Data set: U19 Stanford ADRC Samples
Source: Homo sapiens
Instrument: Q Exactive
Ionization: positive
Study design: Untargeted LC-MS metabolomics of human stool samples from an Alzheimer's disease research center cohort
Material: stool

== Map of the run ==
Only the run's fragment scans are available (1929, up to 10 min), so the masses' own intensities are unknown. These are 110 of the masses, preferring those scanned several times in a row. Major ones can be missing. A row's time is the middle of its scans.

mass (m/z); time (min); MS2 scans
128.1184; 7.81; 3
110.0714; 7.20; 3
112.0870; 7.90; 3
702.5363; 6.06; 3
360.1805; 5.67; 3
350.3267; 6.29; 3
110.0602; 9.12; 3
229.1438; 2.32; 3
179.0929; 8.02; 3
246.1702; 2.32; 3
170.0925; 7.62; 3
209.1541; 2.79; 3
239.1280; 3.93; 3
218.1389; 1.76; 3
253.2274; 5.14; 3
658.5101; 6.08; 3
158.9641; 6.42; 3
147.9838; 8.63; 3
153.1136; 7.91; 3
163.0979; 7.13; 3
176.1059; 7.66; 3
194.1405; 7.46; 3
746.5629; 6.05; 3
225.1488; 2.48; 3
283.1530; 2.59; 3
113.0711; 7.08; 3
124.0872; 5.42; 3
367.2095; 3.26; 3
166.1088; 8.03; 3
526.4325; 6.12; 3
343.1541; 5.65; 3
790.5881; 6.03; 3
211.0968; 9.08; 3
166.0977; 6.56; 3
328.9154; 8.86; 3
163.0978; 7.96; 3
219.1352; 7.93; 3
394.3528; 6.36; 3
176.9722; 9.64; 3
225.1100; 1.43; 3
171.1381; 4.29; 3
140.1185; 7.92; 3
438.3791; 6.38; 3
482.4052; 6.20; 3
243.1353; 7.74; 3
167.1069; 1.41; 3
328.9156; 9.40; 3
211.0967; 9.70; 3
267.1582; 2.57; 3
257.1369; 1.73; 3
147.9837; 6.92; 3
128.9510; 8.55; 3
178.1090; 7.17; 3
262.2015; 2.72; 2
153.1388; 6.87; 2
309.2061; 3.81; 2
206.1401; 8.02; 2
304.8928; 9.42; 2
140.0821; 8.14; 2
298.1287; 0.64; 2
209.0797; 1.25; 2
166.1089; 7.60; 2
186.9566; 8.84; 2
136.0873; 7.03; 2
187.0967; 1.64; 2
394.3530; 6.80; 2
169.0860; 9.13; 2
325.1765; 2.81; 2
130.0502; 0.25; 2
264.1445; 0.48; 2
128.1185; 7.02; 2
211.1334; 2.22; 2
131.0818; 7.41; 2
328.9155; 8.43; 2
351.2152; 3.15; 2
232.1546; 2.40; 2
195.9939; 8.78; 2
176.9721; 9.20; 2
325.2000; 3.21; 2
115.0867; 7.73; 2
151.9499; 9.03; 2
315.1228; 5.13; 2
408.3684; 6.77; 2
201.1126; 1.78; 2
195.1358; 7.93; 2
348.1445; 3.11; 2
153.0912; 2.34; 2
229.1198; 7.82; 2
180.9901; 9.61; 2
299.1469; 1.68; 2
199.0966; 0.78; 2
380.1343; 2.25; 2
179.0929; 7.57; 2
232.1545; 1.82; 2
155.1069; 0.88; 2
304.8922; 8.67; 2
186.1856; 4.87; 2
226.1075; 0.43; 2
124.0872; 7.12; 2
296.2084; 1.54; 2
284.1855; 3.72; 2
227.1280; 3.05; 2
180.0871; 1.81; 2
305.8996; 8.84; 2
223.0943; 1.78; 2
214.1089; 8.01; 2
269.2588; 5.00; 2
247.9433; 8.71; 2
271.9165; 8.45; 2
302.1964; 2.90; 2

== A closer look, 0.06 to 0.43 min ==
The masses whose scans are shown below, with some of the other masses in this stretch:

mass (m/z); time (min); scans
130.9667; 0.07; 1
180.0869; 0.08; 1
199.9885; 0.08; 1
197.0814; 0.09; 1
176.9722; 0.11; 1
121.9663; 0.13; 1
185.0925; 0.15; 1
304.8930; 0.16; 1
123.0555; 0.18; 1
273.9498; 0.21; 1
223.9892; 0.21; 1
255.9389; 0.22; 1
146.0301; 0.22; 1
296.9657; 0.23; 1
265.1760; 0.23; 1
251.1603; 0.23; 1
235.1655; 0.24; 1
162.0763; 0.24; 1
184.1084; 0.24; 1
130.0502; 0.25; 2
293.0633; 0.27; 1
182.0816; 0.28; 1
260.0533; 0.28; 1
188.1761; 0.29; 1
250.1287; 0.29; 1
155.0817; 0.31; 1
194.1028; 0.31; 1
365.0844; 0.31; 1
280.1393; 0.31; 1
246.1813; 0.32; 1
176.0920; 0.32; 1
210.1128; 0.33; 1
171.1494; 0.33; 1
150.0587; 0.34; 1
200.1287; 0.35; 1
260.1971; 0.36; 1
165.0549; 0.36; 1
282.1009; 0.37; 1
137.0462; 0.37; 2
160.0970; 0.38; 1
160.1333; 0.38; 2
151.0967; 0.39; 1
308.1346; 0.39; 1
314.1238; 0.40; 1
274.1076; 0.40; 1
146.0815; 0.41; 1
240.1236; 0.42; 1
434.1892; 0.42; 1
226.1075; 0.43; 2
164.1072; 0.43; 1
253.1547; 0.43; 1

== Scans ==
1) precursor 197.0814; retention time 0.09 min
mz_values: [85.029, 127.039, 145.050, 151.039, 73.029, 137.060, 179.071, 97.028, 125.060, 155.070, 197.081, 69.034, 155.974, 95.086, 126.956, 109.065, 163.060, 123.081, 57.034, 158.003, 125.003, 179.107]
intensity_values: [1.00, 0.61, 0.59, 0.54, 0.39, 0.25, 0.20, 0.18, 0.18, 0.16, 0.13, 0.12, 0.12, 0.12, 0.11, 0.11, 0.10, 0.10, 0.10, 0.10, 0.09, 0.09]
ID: Formula only (level 4): C10H12O4, [M+H]+.
Fragment ions: 197.081 precursor; 179.071 C10H11O3+ (loss of H2O); 155.070 C8H11O3+ (loss of C2H2O); 151.039 C8H7O3+ (loss of C2H6O); 145.050 C6H9O4+ (loss of C4H4); 137.060 C8H9O2+ (loss of C2H4O2); 127.039 C6H7O3+ (loss of C4H6O); 125.060 C7H9O2+ (loss of C3H4O2); 123.081 C8H11O+ (loss of C2H2O3); 109.065 C7H9O+ (loss of C3H4O3); 97.028 C5H5O2+; 95.086 C7H11+; 85.029 C4H5O2+; 73.029 C3H5O2+; 69.034 C4H5O+; 57.034 C3H5O+

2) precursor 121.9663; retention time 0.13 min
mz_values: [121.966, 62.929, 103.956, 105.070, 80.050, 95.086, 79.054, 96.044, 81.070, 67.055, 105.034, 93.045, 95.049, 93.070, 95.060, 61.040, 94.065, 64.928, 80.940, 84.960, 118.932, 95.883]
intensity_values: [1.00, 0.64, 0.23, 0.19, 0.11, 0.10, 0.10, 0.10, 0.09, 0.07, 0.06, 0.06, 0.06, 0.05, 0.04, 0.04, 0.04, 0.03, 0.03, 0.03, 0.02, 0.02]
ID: Neutral losses: H2O to 103.956.

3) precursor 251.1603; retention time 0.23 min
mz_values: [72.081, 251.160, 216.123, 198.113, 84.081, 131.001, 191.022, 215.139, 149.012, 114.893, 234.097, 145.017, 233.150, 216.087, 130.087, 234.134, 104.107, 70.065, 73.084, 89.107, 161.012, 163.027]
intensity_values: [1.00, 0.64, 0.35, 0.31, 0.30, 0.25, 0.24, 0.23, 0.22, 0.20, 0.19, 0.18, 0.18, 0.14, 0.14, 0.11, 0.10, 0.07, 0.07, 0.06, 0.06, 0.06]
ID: Likely formula C10H22N2O5 ([M+H]+, ion C10H23N2O5+). Class: Organooxygen compounds.
Fragment ions: 251.160 precursor; 234.134 C10H20NO5+ (loss of NH3); 233.150 C10H21N2O4+ (loss of H2O); 216.123 C10H18NO4+ (loss of H2O + NH3); 215.139 C10H19N2O3+ (loss of 2 H2O); 198.113 C10H16NO3+ (loss of 2 H2O + NH3); 130.087 C6H12NO2+; 104.107 C5H14NO+; 89.107 C4H13N2+; 84.081 C5H10N+; 72.081 C4H10N+; 70.065 C4H8N+

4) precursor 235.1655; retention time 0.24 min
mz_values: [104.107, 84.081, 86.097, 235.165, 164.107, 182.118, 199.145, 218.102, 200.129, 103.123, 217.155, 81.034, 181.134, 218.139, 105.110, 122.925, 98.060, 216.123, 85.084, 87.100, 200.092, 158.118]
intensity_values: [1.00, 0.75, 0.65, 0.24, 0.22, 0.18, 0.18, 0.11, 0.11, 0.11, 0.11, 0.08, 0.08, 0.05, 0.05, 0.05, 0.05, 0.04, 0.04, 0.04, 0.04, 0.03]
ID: Likely formula C10H22N2O4 ([M+H]+, ion C10H23N2O4+).
Fragment ions: 235.165 precursor; 218.139 C10H20NO4+ (loss of NH3); 217.155 C10H21N2O3+ (loss of H2O); 200.129 C10H18NO3+ (loss of H2O + NH3); 199.145 C10H19N2O2+ (loss of 2 H2O); 182.118 C10H16NO2+ (loss of 2 H2O + NH3); 181.134 C10H17N2O+ (loss of 3 H2O); 164.107 C10H14NO+; 104.107 C5H14NO+; 103.123 C5H15N2+; 98.060 C5H8NO+; 86.097 C5H12N+; 84.081 C5H10N+; 81.034 C5H5O+

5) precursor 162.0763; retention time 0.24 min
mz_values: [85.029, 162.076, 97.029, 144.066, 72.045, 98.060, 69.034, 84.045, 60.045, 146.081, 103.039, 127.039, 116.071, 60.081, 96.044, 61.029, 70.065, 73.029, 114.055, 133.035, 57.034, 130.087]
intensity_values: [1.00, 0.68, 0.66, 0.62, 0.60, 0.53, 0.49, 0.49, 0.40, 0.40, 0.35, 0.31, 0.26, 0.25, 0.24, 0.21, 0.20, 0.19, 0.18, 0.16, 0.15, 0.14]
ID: Composition C6H12NO4+; not identified further.
Fragment ions: 162.076 precursor; 144.066 C6H10NO3+ (loss of H2O); 127.039 C6H7O3+ (loss of H2O + NH3); 116.071 C5H10NO2+ (loss of CH2O2); 114.055 C5H8NO2+ (loss of CH4O2); 103.039 C4H7O3+ (loss of C2H5NO); 98.060 C5H8NO+ (loss of CH2O2 + H2O); 97.029 C5H5O2+; 96.044 C5H6NO+; 85.029 C4H5O2+ (loss of C2H7NO2); 84.045 C4H6NO+ (loss of C2H6O3); 73.029 C3H5O2+ (loss of C3H7NO2); 72.045 C3H6NO+ (loss of C3H6O3); 70.065 C4H8N+ (loss of C2H4O4); 69.034 C4H5O+ (loss of C2H7NO3); 61.029 C2H5O2+; 60.081 C3H10N+; 60.045 C2H6NO+; 57.034 C3H5O+

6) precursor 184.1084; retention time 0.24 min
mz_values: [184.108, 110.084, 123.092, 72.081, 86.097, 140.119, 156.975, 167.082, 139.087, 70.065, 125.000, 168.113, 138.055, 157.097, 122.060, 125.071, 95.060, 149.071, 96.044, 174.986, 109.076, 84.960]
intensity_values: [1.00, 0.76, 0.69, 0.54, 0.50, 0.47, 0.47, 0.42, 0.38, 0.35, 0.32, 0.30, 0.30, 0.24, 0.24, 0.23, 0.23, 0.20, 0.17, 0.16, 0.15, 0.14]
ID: Likely formula C8H13N3O2 ([M+H]+, ion C8H14N3O2+). Class: Carboxylic acids and derivatives.
Possible structures for C8H13N3O2 [M+H]+ (probability): 2-amino-3-(3-ethylimidazol-4-yl)propanoic acid, CCn1cncc1CC(N)C(=O)O (0.05); 2-amino-3-(2,3-dimethylimidazol-4-yl)propanoic acid, Cc1ncc(CC(N)C(=O)O)n1C (0.05); not listed (0.90)
Fragment ions: 184.108 precursor; 167.082 C8H11N2O2+ (loss of NH3); 157.097 C7H13N2O2+ (loss of HCN); 149.071 C8H9N2O+ (loss of H2O + NH3); 140.119 C7H14N3+ (loss of CO2); 139.087 C7H11N2O+ (loss of CH3NO); 138.055 C7H8NO2+ (loss of CH6N2); 125.071 C6H9N2O+ (loss of C2H5NO); 123.092 C7H11N2+ (loss of CH3NO2); 122.060 C7H8NO+ (loss of CH6N2O); 109.076 C6H9N2+ (loss of C2H5NO2); 96.044 C5H6NO+ (loss of C3H8N2O); 95.060 C5H7N2+ (loss of C3H7NO2); 86.097 C5H12N+ (loss of C3H2N2O2); 72.081 C4H10N+; 70.065 C4H8N+

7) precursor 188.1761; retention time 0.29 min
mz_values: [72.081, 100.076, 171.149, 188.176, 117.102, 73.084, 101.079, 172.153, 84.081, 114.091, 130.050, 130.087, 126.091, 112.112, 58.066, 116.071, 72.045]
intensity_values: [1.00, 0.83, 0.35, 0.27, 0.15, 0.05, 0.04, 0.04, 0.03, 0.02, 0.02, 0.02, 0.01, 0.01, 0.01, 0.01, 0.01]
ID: Level 2: N1-Acetylspermidine | C9H21N3O | [M+H]+ | CC(=O)NCCCNCCCCN. Compound class: Organic acids and derivatives / Carboximidic acids and derivatives.
Fragment ions: 188.176 precursor; 171.149 C9H19N2O+ (loss of NH3); 117.102 C5H13N2O+ (piece *NCCCNC(C)=O); 114.091 C6H12NO+ (loss of C3H10N2); 112.112 C7H14N+ (loss of C2H8N2O); 100.076 C5H10NO+ (piece *CCCNC(C)=O); 84.081 C5H10N+; 72.081 C4H10N+ (piece *CCCCN); 72.045 C3H6NO+; 58.066 C3H8N+

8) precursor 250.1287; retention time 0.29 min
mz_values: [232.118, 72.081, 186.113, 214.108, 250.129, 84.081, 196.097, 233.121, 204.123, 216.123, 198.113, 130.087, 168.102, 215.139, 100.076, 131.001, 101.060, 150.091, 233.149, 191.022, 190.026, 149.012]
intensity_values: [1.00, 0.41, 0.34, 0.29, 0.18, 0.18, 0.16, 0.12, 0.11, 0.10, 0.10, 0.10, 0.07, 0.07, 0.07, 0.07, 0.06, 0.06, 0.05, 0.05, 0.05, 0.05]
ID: Likely formula C10H19NO6 ([M+H]+, ion C10H20NO6+).
Possible structures for C10H19NO6 [M+H]+ (probability): CC(C)C(NCC1(O)OCC(O)C1O)C(=O)O (in silico) (0.12); CC(C)C(NCC(=O)C(O)C(O)CO)C(=O)O (0.08); not listed (0.80)
Fragment ions: 250.129 precursor; 232.118 C10H18NO5+ (loss of H2O); 214.108 C10H16NO4+ (loss of 2 H2O); 204.123 C9H18NO4+ (loss of CH2O2); 196.097 C10H14NO3+ (loss of 3 H2O); 186.113 C9H16NO3+ (loss of CH2O2 + H2O); 168.102 C9H14NO2+; 150.091 C9H12NO+; 130.087 C6H12NO2+; 101.060 C5H9O2+; 100.076 C5H10NO+; 84.081 C5H10N+; 72.081 C4H10N+

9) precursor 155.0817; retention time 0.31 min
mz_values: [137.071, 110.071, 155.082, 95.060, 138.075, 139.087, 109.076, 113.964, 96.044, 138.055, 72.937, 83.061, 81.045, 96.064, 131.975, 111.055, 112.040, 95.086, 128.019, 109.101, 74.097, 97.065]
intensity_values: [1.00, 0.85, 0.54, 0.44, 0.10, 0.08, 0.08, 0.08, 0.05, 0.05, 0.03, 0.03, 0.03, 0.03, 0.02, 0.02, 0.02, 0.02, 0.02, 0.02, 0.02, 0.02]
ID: Likely formula C7H10N2O2 ([M+H]+, ion C7H11N2O2+).
Possible structures for C7H10N2O2 [M+H]+ (probability): 3-(1-methylimidazol-4-yl)propanoic acid, Cn1cnc(CCC(=O)O)c1 (0.13); not listed (0.87)
Fragment ions: 155.082 precursor; 138.055 C7H8NO2+ (loss of NH3); 137.071 C7H9N2O+ (loss of H2O); 109.076 C6H9N2+ (loss of CH2O2); 96.044 C5H6NO+ (loss of C2H5NO); 95.060 C5H7N2+ (loss of C2H4O2)

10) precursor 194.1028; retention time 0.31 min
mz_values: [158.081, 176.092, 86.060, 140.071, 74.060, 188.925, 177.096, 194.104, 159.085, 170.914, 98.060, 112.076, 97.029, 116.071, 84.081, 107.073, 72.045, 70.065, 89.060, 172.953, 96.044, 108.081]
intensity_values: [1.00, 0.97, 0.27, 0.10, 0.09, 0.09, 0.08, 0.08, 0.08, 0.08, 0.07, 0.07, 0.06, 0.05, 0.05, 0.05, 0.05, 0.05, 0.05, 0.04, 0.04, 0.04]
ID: Likely formula C7H15NO5 ([M+H]+, ion C7H16NO5+). Class: Organooxygen compounds.
Possible structures for C7H15NO5 [M+H]+ (probability): 5-(ethylamino)oxane-2,3,4,6-tetrol, CCNC1C(O)OC(O)C(O)C1O (0.05); 2-(ethylaminooxy)-3,4,5-trihydroxypentanal, CCNOC(C=O)C(O)C(O)CO (0.04); N-Methylglucosamine, CNC(C=O)C(O)C(O)C(O)CO (0.03); not listed (0.88)
Fragment ions: 194.104 precursor; 176.092 C7H14NO4+ (loss of H2O); 158.081 C7H12NO3+ (loss of 2 H2O); 140.071 C7H10NO2+ (loss of 3 H2O); 116.071 C5H10NO2+ (loss of C2H6O3); 112.076 C6H10NO+; 98.060 C5H8NO+; 97.029 C5H5O2+; 89.060 C4H9O2+; 86.060 C4H8NO+; 84.081 C5H10N+; 74.060 C3H8NO+; 72.045 C3H6NO+; 70.065 C4H8N+

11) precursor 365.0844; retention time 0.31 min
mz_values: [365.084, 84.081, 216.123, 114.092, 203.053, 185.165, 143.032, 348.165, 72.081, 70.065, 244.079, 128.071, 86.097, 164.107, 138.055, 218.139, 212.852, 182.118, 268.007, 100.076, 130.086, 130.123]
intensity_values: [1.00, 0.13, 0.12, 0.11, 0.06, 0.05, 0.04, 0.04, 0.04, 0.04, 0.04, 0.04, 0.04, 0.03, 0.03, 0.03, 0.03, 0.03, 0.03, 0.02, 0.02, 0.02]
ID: Tentative formulas, best first: C13H21N2O6S2+ 0.23. Low-mass fragments fit 164.107 C10H14NO+, 138.055 C7H8NO2+, 130.123 C7H16NO+, 130.086 C6H12NO2+, 128.071 C6H10NO2+, 114.092 C6H12NO+, 100.076 C5H10NO+, 86.097 C5H12N+, 84.081 C5H10N+, 72.081 C4H10N+, 70.065 C4H8N+. Possible markers: 86.097 (leucine or isoleucine immonium), 84.081 (lysine or pipecolate immonium), 70.065 (proline immonium).

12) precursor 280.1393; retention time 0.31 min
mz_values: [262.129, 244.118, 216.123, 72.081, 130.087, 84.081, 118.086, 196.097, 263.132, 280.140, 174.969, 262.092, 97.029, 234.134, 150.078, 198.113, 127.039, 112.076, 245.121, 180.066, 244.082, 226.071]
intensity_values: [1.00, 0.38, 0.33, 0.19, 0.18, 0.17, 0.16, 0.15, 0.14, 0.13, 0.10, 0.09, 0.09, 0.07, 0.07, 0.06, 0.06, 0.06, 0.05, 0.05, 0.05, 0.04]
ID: Likely formula C11H21NO7 ([M+H]+, ion C11H22NO7+). Class: Carboxylic acids and derivatives.
Possible structures for C11H21NO7 [M+H]+ (probability): N-(1-deoxy-fructopyranos-1-yl)-valine betaine, CC(C)C(NCC1(O)OCC(O)C(O)C1O)C(=O)O (0.16); N-(1-Deoxy-1-fructosyl)valine, CC(C)C(NCC1(O)OC(CO)C(O)C1O)C(=O)O (0.13); CC(C)C(NCC(=O)C(O)C(O)C(O)CO)C(=O)O (0.11); not listed (0.60)
Fragment ions: 280.140 precursor; 262.129 C11H20NO6+ (loss of H2O); 244.118 C11H18NO5+ (loss of 2 H2O); 234.134 C10H20NO5+ (loss of CH2O2); 216.123 C10H18NO4+ (loss of CH2O2 + H2O); 198.113 C10H16NO3+; 196.097 C10H14NO3+; 180.066 C9H10NO3+; 130.087 C6H12NO2+; 127.039 C6H7O3+; 118.086 C5H12NO2+; 112.076 C6H10NO+; 97.029 C5H5O2+; 84.081 C5H10N+; 72.081 C4H10N+

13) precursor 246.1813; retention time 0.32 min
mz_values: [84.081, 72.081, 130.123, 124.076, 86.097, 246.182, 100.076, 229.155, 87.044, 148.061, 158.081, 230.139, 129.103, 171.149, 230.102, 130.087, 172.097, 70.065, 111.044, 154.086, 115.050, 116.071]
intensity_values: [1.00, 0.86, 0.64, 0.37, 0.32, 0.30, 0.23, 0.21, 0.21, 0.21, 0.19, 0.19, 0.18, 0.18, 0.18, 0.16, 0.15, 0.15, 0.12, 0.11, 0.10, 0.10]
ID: Likely formula C11H23N3O3 ([M+H]+, ion C11H24N3O3+). Class: Carboxylic acids and derivatives.
Fragment ions: 246.182 precursor; 229.155 C11H21N2O3+ (loss of NH3); 172.097 C8H14NO3+ (loss of C3H10N2); 171.149 C9H19N2O+ (loss of C2H5NO2); 158.081 C7H12NO3+ (loss of C4H12N2); 154.086 C8H12NO2+; 130.123 C7H16NO+; 130.087 C6H12NO2+; 129.103 C6H13N2O+; 124.076 C7H10NO+; 116.071 C5H10NO2+; 115.050 C4H7N2O2+; 111.044 C6H7O2+; 100.076 C5H10NO+; 87.044 C4H7O2+; 86.097 C5H12N+; 84.081 C5H10N+; 72.081 C4H10N+; 70.065 C4H8N+

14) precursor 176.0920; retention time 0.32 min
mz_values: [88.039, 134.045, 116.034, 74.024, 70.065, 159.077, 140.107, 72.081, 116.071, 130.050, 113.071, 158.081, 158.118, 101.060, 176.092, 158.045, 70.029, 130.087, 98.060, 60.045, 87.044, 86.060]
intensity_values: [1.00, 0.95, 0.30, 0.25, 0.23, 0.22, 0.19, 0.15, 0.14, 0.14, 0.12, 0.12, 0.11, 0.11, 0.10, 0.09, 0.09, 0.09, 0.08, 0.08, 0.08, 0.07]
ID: Likely formula C7H13NO4 ([M+H]+, ion C7H14NO4+). Class: Carboxylic acids and derivatives.
Fragment ions: 176.092 precursor; 158.081 C7H12NO3+ (loss of H2O); 134.045 C4H8NO4+ (loss of C3H6); 130.087 C6H12NO2+ (loss of CH2O2); 130.050 C5H8NO3+ (loss of C2H6O); 116.071 C5H10NO2+ (loss of C2H4O2); 116.034 C4H6NO3+ (loss of C3H8O); 101.060 C5H9O2+ (loss of C2H5NO2); 98.060 C5H8NO+ (loss of C2H6O3); 88.039 C3H6NO2+ (loss of C4H8O2); 87.044 C4H7O2+ (loss of C3H7NO2); 86.060 C4H8NO+ (loss of C3H6O3); 74.024 C2H4NO2+; 72.081 C4H10N+; 70.065 C4H8N+; 70.029 C3H4NO+; 60.045 C2H6NO+

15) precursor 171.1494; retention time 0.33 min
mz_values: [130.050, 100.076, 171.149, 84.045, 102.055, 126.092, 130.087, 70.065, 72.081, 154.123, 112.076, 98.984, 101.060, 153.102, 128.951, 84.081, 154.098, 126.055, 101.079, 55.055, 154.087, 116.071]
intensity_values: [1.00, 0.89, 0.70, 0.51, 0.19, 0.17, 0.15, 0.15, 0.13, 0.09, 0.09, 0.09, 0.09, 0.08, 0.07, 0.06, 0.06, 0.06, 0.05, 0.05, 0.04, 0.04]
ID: Elutes with scan 7, and together they fit one molecule, C9H21N3O, as [M+H]+ there and [M+H-NH3]+ here. That would make the ion C9H19N2O+.
Fragment ions: 171.149 precursor; 154.123 C9H16NO+ (loss of NH3); 126.092 C7H12NO+ (loss of C2H7N); 112.076 C6H10NO+ (loss of C3H9N); 100.076 C5H10NO+ (loss of C4H9N); 84.081 C5H10N+ (loss of C4H9NO); 84.045 C4H6NO+ (loss of C5H13N); 72.081 C4H10N+ (loss of C5H9NO); 70.065 C4H8N+; 55.055 C4H7+

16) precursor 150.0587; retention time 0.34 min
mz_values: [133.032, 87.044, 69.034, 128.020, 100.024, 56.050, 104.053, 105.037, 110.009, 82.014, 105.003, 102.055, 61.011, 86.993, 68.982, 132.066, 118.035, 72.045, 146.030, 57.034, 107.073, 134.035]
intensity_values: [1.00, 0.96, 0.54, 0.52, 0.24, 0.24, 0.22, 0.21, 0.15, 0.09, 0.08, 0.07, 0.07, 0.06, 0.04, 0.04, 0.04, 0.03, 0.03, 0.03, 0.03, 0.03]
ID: Likely formula C5H11NO2S ([M+H]+, ion C5H12NO2S+).
Possible structures for C5H11NO2S [M+H]+ (probability): Methionine, CSCCC(N)C(=O)O (0.18); not listed (0.82)
Fragment ions: 133.032 C5H9O2S+ (loss of NH3); 105.037 C4H9OS+ (loss of CH3NO); 104.053 C4H10NS+ (loss of CH2O2); 102.055 C4H8NO2+ (loss of CH4S); 87.044 C4H7O2+ (loss of CH5NS); 69.034 C4H5O+; 61.011 C2H5S+ (loss of C3H7NO2); 56.050 C3H6N+ (loss of C2H6O2S)

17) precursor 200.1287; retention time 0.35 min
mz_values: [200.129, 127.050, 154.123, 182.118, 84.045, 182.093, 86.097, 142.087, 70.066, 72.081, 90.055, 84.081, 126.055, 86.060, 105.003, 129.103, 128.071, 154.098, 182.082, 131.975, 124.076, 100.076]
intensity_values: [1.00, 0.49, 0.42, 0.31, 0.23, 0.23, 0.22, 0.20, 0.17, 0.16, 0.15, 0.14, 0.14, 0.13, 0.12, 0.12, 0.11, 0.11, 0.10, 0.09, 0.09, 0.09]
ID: Composition C10H18NO3+; not identified further.
Fragment ions: 200.129 precursor; 182.118 C10H16NO2+ (loss of H2O); 154.123 C9H16NO+ (loss of CH2O2); 142.087 C7H12NO2+ (loss of C3H6O); 128.071 C6H10NO2+ (loss of C4H8O); 126.055 C6H8NO2+ (loss of C4H10O); 124.076 C7H10NO+ (loss of C3H8O2); 100.076 C5H10NO+; 90.055 C3H8NO2+; 86.097 C5H12N+; 86.060 C4H8NO+; 84.081 C5H10N+; 84.045 C4H6NO+; 72.081 C4H10N+; 70.066 C4H8N+

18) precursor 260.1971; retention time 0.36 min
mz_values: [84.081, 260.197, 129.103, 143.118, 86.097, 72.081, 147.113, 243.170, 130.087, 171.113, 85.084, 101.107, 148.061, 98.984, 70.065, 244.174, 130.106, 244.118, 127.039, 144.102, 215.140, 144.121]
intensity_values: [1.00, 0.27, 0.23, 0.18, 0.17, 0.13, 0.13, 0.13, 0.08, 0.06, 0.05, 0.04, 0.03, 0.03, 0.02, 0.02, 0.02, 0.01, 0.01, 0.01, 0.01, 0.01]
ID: Tentatively H-Lys-Leu-OH, CC(C)CC(NC(=O)C(N)CCCCN)C(=O)O or a related isomer (C12H25N3O3, [M+H]+). Class: Carboxylic acids and derivatives.
Fragment ions: 260.197 precursor; 243.170 C12H23N2O3+ (loss of NH3); 171.113 C8H15N2O2+ (loss of C4H11NO); 147.113 C6H15N2O2+; 143.118 C7H15N2O+; 130.087 C6H12NO2+; 129.103 C6H13N2O+; 101.107 C5H13N2+; 86.097 C5H12N+; 84.081 C5H10N+; 72.081 C4H10N+

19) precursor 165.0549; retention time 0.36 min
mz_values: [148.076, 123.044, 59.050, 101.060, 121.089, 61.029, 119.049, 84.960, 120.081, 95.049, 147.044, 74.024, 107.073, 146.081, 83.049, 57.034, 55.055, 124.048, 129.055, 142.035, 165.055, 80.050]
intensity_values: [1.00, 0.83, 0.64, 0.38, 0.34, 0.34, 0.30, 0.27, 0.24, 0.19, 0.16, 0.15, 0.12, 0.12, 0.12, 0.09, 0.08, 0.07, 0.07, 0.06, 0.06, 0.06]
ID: Neutral losses: H2O to 147.044, C2H2O to 123.044, CH2O2 to 119.049. Low-mass fragments fit 123.044 C7H7O2+, 101.060 C5H9O2+, 95.049 C6H7O+, 83.049 C5H7O+, 59.050 C3H7O+, 57.034 C3H5O+, 55.055 C4H7+.

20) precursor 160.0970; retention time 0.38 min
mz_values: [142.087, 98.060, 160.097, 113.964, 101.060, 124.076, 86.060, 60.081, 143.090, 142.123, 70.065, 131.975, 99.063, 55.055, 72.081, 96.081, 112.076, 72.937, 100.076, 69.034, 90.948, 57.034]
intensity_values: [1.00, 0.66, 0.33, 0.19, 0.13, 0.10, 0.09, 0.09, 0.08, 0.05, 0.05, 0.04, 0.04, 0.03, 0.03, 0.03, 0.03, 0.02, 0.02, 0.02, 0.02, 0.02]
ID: Likely formula C7H13NO3 ([M+H]+, ion C7H14NO3+). Class: Pyrrolidines.
Possible structures for C7H13NO3 [M+H]+ (probability): 1-(2,3-dihydroxypropyl)pyrrolidin-2-one, O=C1CCCN1CC(O)CO (in silico) (0.19); not listed (0.81)
Fragment ions: 160.097 precursor; 142.087 C7H12NO2+ (loss of H2O); 124.076 C7H10NO+ (loss of 2 H2O); 101.060 C5H9O2+ (loss of C2H5NO); 98.060 C5H8NO+ (loss of C2H6O2); 86.060 C4H8NO+ (loss of C3H6O2); 70.065 C4H8N+ (loss of C3H6O3); 60.081 C3H10N+

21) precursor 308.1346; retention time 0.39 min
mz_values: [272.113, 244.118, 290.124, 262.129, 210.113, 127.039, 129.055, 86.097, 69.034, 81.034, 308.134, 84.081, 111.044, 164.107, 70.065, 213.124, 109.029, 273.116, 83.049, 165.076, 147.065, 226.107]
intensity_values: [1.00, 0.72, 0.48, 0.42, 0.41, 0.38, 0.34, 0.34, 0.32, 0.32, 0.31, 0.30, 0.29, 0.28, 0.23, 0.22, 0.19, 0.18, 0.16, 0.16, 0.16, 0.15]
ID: Likely formula C12H21NO8 ([M+H]+, ion C12H22NO8+). Class: Carboxylic acids and derivatives.
Possible structures for C12H21NO8 [M+H]+ (probability): CC(C)CC(NC(=O)C1OC(O)C(O)C(O)C1O)C(=O)O (in silico) (0.14); CCC(C)C(NC(=O)C1OC(O)C(O)C(O)C1O)C(=O)O (in silico) (0.03); not listed (0.83)
Fragment ions: 308.134 precursor; 290.124 C12H20NO7+ (loss of H2O); 272.113 C12H18NO6+ (loss of 2 H2O); 262.129 C11H20NO6+ (loss of CH2O2); 244.118 C11H18NO5+ (loss of CH2O2 + H2O); 226.107 C11H16NO4+; 210.113 C11H16NO3+; 165.076 C6H13O5+; 164.107 C10H14NO+; 147.065 C6H11O4+; 129.055 C6H9O3+; 127.039 C6H7O3+; 111.044 C6H7O2+; 109.029 C6H5O2+; 86.097 C5H12N+; 84.081 C5H10N+; 83.049 C5H7O+; 81.034 C5H5O+; 70.065 C4H8N+; 69.034 C4H5O+

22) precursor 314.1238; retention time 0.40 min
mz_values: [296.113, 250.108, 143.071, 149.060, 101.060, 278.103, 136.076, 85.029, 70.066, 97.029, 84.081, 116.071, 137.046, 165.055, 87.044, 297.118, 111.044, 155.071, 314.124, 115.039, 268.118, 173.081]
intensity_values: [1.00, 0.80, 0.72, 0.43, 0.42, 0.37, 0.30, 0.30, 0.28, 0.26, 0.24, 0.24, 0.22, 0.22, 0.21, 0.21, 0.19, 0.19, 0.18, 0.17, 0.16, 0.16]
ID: Likely formula C14H19NO7 ([M+H]+, ion C14H20NO7+).
Fragment ions: 314.124 precursor; 296.113 C14H18NO6+ (loss of H2O); 278.103 C14H16NO5+ (loss of 2 H2O); 268.118 C13H18NO5+ (loss of CH2O2); 250.108 C13H16NO4+ (loss of CH2O2 + H2O); 173.081 C8H13O4+; 165.055 C9H9O3+; 155.071 C8H11O3+; 149.060 C9H9O2+; 143.071 C7H11O3+; 136.076 C8H10NO+; 116.071 C5H10NO2+; 115.039 C5H7O3+; 111.044 C6H7O2+; 101.060 C5H9O2+; 97.029 C5H5O2+; 87.044 C4H7O2+; 85.029 C4H5O2+; 84.081 C5H10N+; 70.066 C4H8N+

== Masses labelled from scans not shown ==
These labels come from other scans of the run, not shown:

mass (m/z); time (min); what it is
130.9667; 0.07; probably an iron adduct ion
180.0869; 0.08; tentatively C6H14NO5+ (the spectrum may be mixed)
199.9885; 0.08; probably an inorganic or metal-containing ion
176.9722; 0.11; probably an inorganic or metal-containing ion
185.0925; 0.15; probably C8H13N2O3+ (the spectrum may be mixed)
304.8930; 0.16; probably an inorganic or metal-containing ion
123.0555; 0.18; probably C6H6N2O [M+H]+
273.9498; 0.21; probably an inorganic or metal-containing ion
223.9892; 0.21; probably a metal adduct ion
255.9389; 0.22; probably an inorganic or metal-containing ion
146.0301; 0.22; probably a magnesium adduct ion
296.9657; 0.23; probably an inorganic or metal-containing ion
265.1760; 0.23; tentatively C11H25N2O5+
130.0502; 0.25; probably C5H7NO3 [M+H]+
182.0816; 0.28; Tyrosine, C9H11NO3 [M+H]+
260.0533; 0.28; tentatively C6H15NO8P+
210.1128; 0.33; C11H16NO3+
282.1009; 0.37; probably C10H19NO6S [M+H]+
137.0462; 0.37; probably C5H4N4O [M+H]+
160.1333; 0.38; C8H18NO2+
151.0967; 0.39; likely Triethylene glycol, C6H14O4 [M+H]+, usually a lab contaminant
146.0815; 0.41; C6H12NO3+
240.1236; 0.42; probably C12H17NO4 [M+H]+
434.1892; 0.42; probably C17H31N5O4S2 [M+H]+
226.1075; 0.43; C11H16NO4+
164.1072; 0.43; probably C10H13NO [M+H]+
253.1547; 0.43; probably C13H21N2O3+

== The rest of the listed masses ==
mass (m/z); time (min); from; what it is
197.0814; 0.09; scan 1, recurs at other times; probably C10H12O4 [M+H]+ (perhaps background, or a peak's tail)
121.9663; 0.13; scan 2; unknown
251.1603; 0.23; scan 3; probably C10H22N2O5 [M+H]+
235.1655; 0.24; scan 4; probably C10H22N2O4 [M+H]+
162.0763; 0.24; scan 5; C6H12NO4+
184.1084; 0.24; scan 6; probably C8H13N3O2 [M+H]+
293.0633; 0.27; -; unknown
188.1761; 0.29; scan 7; putatively N1-Acetylspermidine, C9H21N3O [M+H]+
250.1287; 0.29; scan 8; probably C10H19NO6 [M+H]+
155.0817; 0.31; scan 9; probably C7H10N2O2 [M+H]+
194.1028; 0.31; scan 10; probably C7H15NO5 [M+H]+
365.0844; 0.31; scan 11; unknown
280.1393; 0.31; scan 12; probably C11H21NO7 [M+H]+
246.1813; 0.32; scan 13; probably C11H23N3O3 [M+H]+
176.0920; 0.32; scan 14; probably C7H13NO4 [M+H]+
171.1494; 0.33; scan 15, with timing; probably [M+H-NH3]+ of the molecule that gives 188.1761 (putatively N1-Acetylspermidine)
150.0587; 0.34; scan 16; probably C5H11NO2S [M+H]+
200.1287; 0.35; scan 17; C10H18NO3+
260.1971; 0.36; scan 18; tentatively H-Lys-Leu-OH or an isomer, C12H25N3O3 [M+H]+
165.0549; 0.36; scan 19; unknown
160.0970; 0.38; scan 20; probably C7H13NO3 [M+H]+
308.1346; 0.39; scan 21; probably C12H21NO8 [M+H]+
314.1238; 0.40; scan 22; probably C14H19NO7 [M+H]+
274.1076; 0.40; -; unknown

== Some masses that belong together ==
- At 0.29 min, 2 masses probably come from one molecule, putatively N1-Acetylspermidine (C9H21N3O): 188.1761 [M+H]+ and 171.1494 [M+H-NH3]+.